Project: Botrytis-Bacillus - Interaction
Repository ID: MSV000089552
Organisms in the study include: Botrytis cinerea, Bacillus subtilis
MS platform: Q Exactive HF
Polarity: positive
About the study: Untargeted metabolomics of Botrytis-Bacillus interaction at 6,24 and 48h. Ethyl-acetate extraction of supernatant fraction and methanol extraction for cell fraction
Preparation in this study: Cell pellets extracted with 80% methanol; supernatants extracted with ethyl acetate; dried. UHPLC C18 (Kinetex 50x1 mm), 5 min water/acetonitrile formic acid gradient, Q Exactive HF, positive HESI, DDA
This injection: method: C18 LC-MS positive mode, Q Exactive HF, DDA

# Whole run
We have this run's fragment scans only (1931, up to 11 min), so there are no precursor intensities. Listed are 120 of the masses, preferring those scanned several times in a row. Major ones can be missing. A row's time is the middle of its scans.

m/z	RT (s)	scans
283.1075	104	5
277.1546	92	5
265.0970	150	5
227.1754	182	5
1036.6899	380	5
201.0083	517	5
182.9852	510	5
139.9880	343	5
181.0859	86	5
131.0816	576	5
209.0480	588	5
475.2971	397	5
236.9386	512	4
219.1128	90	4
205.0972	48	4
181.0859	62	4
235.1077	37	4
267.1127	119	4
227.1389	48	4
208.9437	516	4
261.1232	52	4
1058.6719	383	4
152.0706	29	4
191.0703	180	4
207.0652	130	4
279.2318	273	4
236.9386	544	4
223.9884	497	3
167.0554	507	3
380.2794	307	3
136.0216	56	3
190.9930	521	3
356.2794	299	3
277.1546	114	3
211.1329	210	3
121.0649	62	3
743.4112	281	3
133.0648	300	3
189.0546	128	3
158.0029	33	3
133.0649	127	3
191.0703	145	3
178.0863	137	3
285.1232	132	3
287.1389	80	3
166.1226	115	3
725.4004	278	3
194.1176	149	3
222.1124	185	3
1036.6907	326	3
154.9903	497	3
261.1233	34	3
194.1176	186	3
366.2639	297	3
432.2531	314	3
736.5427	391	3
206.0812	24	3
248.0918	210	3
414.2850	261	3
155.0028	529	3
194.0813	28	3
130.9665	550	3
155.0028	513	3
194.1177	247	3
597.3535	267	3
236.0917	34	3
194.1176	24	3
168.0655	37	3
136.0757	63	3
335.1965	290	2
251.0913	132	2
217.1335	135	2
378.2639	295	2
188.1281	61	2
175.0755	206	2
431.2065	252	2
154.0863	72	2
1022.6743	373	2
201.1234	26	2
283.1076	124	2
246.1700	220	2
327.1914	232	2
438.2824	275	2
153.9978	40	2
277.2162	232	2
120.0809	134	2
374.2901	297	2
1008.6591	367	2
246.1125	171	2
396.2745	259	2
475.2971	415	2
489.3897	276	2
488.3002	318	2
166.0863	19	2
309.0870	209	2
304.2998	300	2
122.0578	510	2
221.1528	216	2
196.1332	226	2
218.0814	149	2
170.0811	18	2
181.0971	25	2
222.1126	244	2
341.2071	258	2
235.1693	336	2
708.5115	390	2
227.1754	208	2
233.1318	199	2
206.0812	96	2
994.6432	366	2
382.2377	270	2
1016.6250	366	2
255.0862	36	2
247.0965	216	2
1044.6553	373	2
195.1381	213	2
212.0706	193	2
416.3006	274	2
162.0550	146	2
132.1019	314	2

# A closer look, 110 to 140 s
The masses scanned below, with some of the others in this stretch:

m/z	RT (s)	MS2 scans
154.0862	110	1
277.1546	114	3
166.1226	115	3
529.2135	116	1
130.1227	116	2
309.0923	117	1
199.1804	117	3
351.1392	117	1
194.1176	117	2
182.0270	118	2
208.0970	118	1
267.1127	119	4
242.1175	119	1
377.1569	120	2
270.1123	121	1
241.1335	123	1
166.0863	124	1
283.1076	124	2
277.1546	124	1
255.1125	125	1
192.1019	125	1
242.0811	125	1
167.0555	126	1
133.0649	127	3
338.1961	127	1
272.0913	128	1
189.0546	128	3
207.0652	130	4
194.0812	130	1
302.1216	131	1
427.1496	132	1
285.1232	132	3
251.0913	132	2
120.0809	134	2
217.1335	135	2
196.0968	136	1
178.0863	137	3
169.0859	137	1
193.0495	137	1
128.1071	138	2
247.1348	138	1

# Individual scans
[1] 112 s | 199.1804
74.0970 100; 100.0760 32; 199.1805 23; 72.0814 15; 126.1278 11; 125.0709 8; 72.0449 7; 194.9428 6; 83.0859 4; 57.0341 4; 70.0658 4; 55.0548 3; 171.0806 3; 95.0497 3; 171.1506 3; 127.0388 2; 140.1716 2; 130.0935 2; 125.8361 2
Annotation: C11H23N2O+; most likely C11H22N2O as [M+H]+. No structure assigned.
Peak formulas, by exact mass:
- 199.1805 precursor
- 126.1278 C8H16N+ (loss of C3H7NO)
- 100.0760 C5H10NO+ (loss of C6H13N)
- 83.0859 C6H11+ (loss of C5H12N2O)
- 74.0970 C4H12N+ (loss of C7H11NO)
- 72.0814 C4H10N+ (loss of C7H13NO)
- 72.0449 C3H6NO+ (loss of C8H17N)
Ranked candidates for C11H22N2O [M+H]+:
- 3-cyclohexyl-1,1-diethylurea, CCN(CC)C(=O)NC1CCCCC1: 41%
- something else: 59%

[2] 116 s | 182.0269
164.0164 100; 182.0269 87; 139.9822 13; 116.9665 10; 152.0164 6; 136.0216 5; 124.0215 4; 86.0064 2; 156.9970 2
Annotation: C8H8NO2S+; most likely C8H7NO2S as [M+H]+. No structure assigned.
Peak formulas, by exact mass:
- 182.0269 precursor
- 164.0164 C8H6NOS+ (loss of H2O)
- 152.0164 C7H6NOS+ (loss of CH2O)
- 136.0216 C7H6NS+ (loss of CH2O2)
- 124.0215 C6H6NS+ (loss of C2H2O2)
Ranked candidates for C8H7NO2S [M+H]+:
- OCc1ccc(-c2nccs2)o1 (in silico): 21%
- something else: 79%

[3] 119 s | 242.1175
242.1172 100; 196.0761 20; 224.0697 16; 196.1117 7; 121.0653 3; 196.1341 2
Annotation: C15H16NO2+; most likely C15H15NO2 as [M+H]+. No structure assigned.
Peak formulas, by exact mass:
- 242.1172 precursor
- 196.1117 C14H14N+ (loss of CH2O2)
- 196.0761 C13H10NO+ (loss of C2H6O)
- 121.0653 C8H9O+ (loss of C7H7NO)

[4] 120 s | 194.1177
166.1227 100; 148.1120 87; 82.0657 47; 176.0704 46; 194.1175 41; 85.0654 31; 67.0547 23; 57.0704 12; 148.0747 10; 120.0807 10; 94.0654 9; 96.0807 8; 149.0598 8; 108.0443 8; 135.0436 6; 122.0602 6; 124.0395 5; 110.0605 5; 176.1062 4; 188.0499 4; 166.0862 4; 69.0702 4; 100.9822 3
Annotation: Ion formula C11H16NO2+; adduct and structure open.
Peak formulas, by exact mass:
- 194.1175 precursor
- 166.1227 C10H16NO+ (loss of CO)
- 149.0598 C9H9O2+ (loss of C2H7N)
- 148.1120 C10H14N+ (loss of CH2O2)
- 135.0436 C8H7O2+ (loss of C3H9N)
- 124.0395 C6H6NO2+ (loss of C5H10)
- 122.0602 C7H8NO+ (loss of C4H8O)
- 120.0807 C8H10N+ (loss of C3H6O2)
- 110.0605 C6H8NO+ (loss of C5H8O)
- 108.0443 C6H6NO+ (loss of C5H10O)
- 96.0807 C6H10N+ (loss of C5H6O2)
- 94.0654 C6H8N+ (loss of C5H8O2)
- 85.0654 C5H9O+ (loss of C6H7NO)
- 82.0657 C5H8N+ (loss of C6H8O2)
- 67.0547 C5H7+ (loss of C6H9NO2)
- 57.0704 C4H9+ (loss of C7H7NO2)

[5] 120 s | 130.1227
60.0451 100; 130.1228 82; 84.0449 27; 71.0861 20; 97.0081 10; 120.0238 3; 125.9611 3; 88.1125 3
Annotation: C7H16NO+; most likely C7H15NO as [M+H]+. No structure assigned.
Peak formulas, by exact mass:
- 130.1228 precursor
- 71.0861 C5H11+ (loss of C2H5NO)
- 60.0451 C2H6NO+ (loss of C5H10)
Ranked candidates for C7H15NO [M+H]+:
- N-(2-methylbutyl)acetamide, CCC(C)CNC(C)=O: 11%
- N-pentylacetamide, CCCCCNC(C)=O: 9%
- N-(3-Methylbutyl)acetamide, CC(=O)NCCC(C)C: 7%
- something else: 73%

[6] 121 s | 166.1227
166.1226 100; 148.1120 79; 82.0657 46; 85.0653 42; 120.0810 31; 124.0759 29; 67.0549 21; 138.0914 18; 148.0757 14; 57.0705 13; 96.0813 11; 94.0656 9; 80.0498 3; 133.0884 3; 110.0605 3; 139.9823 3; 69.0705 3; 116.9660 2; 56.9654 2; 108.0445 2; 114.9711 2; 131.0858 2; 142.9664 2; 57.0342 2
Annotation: Ion formula C10H16NO+; adduct and structure open.
Peak formulas, by exact mass:
- 166.1226 precursor
- 148.1120 C10H14N+ (loss of H2O)
- 138.0914 C8H12NO+ (loss of C2H4)
- 124.0759 C7H10NO+ (loss of C3H6)
- 120.0810 C8H10N+ (loss of C2H6O)
- 96.0813 C6H10N+ (loss of C4H6O)
- 94.0656 C6H8N+ (loss of C4H8O)
- 85.0653 C5H9O+ (loss of C5H7N)
- 82.0657 C5H8N+ (loss of C5H8O)
- 80.0498 C5H6N+ (loss of C5H10O)
- 67.0549 C5H7+ (loss of C5H9NO)
- 57.0705 C4H9+ (loss of C6H7NO)

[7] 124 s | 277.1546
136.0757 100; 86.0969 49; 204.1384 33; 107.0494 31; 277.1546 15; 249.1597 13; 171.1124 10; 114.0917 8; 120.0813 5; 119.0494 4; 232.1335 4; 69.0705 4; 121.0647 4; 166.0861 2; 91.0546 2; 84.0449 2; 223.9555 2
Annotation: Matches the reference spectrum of Cyclo(Tyr-Leu). Formula C15H20N2O3, ion [M+H]+, structure CC(C)CC1NC(=O)C(Cc2ccc(O)cc2)NC1=O. Isomers are not excluded.
Peak formulas, by exact mass:
- 277.1546 precursor
- 249.1597 C14H21N2O2+ (loss of CO)
- 232.1335 C14H18NO2+ (loss of CH3NO)
- 204.1384 C13H18NO+ (loss of C2H3NO2)
- 171.1124 C8H15N2O2+ (loss of C7H6O)
- 136.0757 C8H10NO+ (loss of C7H11NO2)
- 121.0647 C8H9O+ (loss of C7H12N2O2)
- 119.0494 C8H7O+ (loss of C7H14N2O2)
- 114.0917 C6H12NO+ (loss of C9H9NO2)
- 107.0494 C7H7O+ (loss of C8H14N2O2)
- 91.0546 C7H7+ (loss of C8H14N2O3)
- 86.0969 C5H12N+ (loss of C10H9NO3)
- 69.0705 C5H9+

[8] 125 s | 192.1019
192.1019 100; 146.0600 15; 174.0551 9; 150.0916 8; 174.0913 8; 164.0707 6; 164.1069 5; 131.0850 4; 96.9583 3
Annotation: Ion formula C11H14NO2+; adduct and structure open.
Peak formulas, by exact mass:
- 192.1019 precursor
- 174.0913 C11H12NO+ (loss of H2O)
- 164.1069 C10H14NO+ (loss of CO)
- 164.0707 C9H10NO2+ (loss of C2H4)
- 150.0916 C9H12NO+ (loss of C2H2O)
- 146.0600 C9H8NO+ (loss of C2H6O)
- 131.0850 C10H11+ (loss of CH3NO2)

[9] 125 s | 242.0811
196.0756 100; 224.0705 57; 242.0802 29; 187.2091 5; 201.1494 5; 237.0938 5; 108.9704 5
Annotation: C14H12NO3+; most likely C14H11NO3 as [M+H]+. No structure assigned.
Peak formulas, by exact mass:
- 242.0802 precursor
- 224.0705 C14H10NO2+ (loss of H2O)
- 196.0756 C13H10NO+ (loss of CH2O2)

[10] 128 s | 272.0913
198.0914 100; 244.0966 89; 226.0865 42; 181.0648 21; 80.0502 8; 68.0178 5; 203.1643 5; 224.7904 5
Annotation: Ion formula C15H14NO4+; adduct and structure open.
Peak formulas, by exact mass:
- 244.0966 C14H14NO3+ (loss of CO)
- 226.0865 C14H12NO2+ (loss of CH2O2)
- 198.0914 C13H12NO+ (loss of C2H2O3)
- 181.0648 C13H9O+ (loss of C2H5NO3)
- 80.0502 C5H6N+ (loss of C10H8O4)
Ranked candidates for C15H13NO4 [M+H]+:
- O=Cc1ccc2n1C(Cc1ccc(O)cc1)C(=O)OC2: 10%
- something else: 90%

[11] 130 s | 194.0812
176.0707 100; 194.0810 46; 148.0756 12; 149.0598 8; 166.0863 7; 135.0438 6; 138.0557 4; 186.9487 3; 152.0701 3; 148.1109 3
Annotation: C10H12NO3+; most likely C10H11NO3 as [M+H]+. No structure assigned.
Peak formulas, by exact mass:
- 194.0810 precursor
- 176.0707 C10H10NO2+ (loss of H2O)
- 166.0863 C9H12NO2+ (loss of CO)
- 149.0598 C9H9O2+ (loss of CH3NO)
- 148.0756 C9H10NO+ (loss of CH2O2)
- 135.0438 C8H7O2+ (loss of C2H5NO)

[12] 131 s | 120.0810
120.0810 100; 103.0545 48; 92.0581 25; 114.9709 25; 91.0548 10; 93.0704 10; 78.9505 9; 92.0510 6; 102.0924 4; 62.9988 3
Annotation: Ion formula C8H10N+; adduct and structure open.
Peak formulas, by exact mass:
- 120.0810 precursor
- 103.0545 C8H7+ (loss of NH3)
- 93.0704 C7H9+ (loss of HCN)
- 91.0548 C7H7+ (loss of CH3N)

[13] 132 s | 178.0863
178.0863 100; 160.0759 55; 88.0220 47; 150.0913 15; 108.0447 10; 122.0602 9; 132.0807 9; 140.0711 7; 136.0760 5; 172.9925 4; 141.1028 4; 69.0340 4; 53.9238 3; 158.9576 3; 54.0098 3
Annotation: Ion formula C10H12NO2+; adduct and structure open.
Peak formulas, by exact mass:
- 178.0863 precursor
- 160.0759 C10H10NO+ (loss of H2O)
- 150.0913 C9H12NO+ (loss of CO)
- 140.0711 C7H10NO2+ (loss of C3H2)
- 136.0760 C8H10NO+ (loss of C2H2O)
- 132.0807 C9H10N+ (loss of CH2O2)
- 122.0602 C7H8NO+ (loss of C3H4O)
- 108.0447 C6H6NO+ (loss of C4H6O)
- 69.0340 C4H5O+ (loss of C6H7NO)

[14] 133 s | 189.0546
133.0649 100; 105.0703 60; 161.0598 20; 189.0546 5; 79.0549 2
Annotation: Ion formula C11H9O3+; adduct and structure open.
Peak formulas, by exact mass:
- 189.0546 precursor
- 161.0598 C10H9O2+ (loss of CO)
- 133.0649 C9H9O+ (loss of C2O2)
- 105.0703 C8H9+ (loss of C3O3)

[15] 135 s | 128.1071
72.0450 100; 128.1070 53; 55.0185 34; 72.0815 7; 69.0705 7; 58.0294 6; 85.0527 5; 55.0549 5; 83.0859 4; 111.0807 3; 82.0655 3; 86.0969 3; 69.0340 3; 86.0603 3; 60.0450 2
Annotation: C7H14NO+; most likely C7H13NO as [M+H]+. No structure assigned. Class: Carboxylic acids and derivatives.
Peak formulas, by exact mass:
- 128.1070 precursor
- 72.0815 C4H10N+ (loss of C3H4O)
- 72.0450 C3H6NO+ (loss of C4H8)
- 69.0705 C5H9+ (loss of C2H5NO)
- 58.0294 C2H4NO+ (loss of C5H10)
- 55.0549 C4H7+ (loss of C3H7NO)
- 55.0185 C3H3O+ (loss of C4H11N)

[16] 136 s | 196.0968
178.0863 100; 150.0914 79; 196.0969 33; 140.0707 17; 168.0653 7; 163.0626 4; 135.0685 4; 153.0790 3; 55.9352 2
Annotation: Ion formula C10H14NO3+; adduct and structure open.
Peak formulas, by exact mass:
- 196.0969 precursor
- 178.0863 C10H12NO2+ (loss of H2O)
- 168.0653 C8H10NO3+ (loss of C2H4)
- 150.0914 C9H12NO+ (loss of CH2O2)
- 140.0707 C7H10NO2+ (loss of C3H4O)

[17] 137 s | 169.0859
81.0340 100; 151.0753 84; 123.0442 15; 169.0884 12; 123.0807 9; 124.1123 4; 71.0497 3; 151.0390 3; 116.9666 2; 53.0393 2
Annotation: C9H13O3+; most likely C9H12O3 as [M+H]+. No structure assigned.
Peak formulas, by exact mass:
- 151.0753 C9H11O2+ (loss of H2O)
- 123.0807 C8H11O+ (loss of CH2O2)
- 123.0442 C7H7O2+ (loss of C2H6O)
- 81.0340 C5H5O+ (loss of C4H8O2)
Ranked candidates for C9H12O3 [M+H]+:
- Furfuryl butyrate, CCCC(=O)OCc1ccco1: 34%
- something else: 66%

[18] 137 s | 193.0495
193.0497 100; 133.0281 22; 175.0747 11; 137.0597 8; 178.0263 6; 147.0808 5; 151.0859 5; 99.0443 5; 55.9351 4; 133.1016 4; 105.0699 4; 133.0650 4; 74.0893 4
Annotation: C10H9O4+; most likely C10H8O4 as [M+H]+. No structure assigned.
Peak formulas, by exact mass:
- 193.0497 precursor
- 178.0263 C9H6O4+•
- 137.0597 C8H9O2+ (loss of C2O2)
- 133.0281 C8H5O2+ (loss of C2H4O2)
- 105.0699 C8H9+ (loss of C2O4)
Ranked candidates for C10H8O4 [M+H]+:
- Isoscopoletin, COc1cc2oc(=O)ccc2cc1O: 33%
- COc1ccc2ccc(=O)oc2c1O: 8%
- 1-hydroxy-7-methoxyisochromen-3-one, COc1ccc2cc(=O)oc(O)c2c1: 3%
- something else: 56%

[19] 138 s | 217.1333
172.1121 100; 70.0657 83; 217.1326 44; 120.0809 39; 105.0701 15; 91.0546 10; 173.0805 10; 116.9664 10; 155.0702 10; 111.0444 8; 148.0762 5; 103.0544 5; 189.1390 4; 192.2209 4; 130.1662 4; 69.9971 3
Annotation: C13H17N2O+; most likely C13H16N2O as [M+H]+. No structure assigned.
Peak formulas, by exact mass:
- 217.1326 precursor
- 189.1390 C12H17N2+ (loss of CO)
- 172.1121 C12H14N+ (loss of CH3NO)
- 148.0762 C9H10NO+ (loss of C4H7N)
- 120.0809 C8H10N+ (loss of C5H7NO)
- 105.0701 C8H9+ (loss of C5H8N2O)
- 103.0544 C8H7+ (loss of C5H10N2O)
- 91.0546 C7H7+ (loss of C6H10N2O)
- 70.0657 C4H8N+ (loss of C9H9NO)

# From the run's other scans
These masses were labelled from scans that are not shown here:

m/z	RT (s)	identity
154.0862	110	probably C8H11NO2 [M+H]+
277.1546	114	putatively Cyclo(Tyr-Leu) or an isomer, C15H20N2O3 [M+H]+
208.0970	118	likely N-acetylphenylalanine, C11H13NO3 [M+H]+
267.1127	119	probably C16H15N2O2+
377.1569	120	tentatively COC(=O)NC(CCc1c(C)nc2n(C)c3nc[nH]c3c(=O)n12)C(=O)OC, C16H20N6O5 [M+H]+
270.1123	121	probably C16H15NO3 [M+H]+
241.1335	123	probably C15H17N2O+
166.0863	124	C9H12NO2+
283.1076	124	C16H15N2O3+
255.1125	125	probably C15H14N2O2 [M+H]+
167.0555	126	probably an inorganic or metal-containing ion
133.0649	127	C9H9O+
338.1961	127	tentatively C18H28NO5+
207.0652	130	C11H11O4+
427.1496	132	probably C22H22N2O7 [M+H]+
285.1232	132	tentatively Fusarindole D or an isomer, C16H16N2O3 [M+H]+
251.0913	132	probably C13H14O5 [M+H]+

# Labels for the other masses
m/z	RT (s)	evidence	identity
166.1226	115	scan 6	C10H16NO+
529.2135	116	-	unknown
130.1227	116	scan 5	probably C7H15NO [M+H]+
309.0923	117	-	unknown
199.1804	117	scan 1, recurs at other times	probably C11H22N2O [M+H]+ (perhaps background, or a peak's tail)
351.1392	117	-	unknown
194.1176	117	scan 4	C11H16NO2+
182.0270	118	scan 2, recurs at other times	probably C8H7NO2S [M+H]+ (perhaps background, or a peak's tail)
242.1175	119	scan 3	probably C15H15NO2 [M+H]+
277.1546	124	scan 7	putatively Cyclo(Tyr-Leu) or an isomer, C15H20N2O3 [M+H]+
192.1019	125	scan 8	C11H14NO2+
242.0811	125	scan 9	probably C14H11NO3 [M+H]+
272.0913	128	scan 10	C15H14NO4+
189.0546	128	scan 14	C11H9O3+
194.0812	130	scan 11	probably C10H11NO3 [M+H]+
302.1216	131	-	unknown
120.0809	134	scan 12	C8H10N+
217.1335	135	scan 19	probably C13H16N2O [M+H]+
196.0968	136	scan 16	C10H14NO3+
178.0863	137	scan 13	C10H12NO2+
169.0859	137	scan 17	probably C9H12O3 [M+H]+
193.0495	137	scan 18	probably C10H8O4 [M+H]+
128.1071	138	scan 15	probably C7H13NO [M+H]+
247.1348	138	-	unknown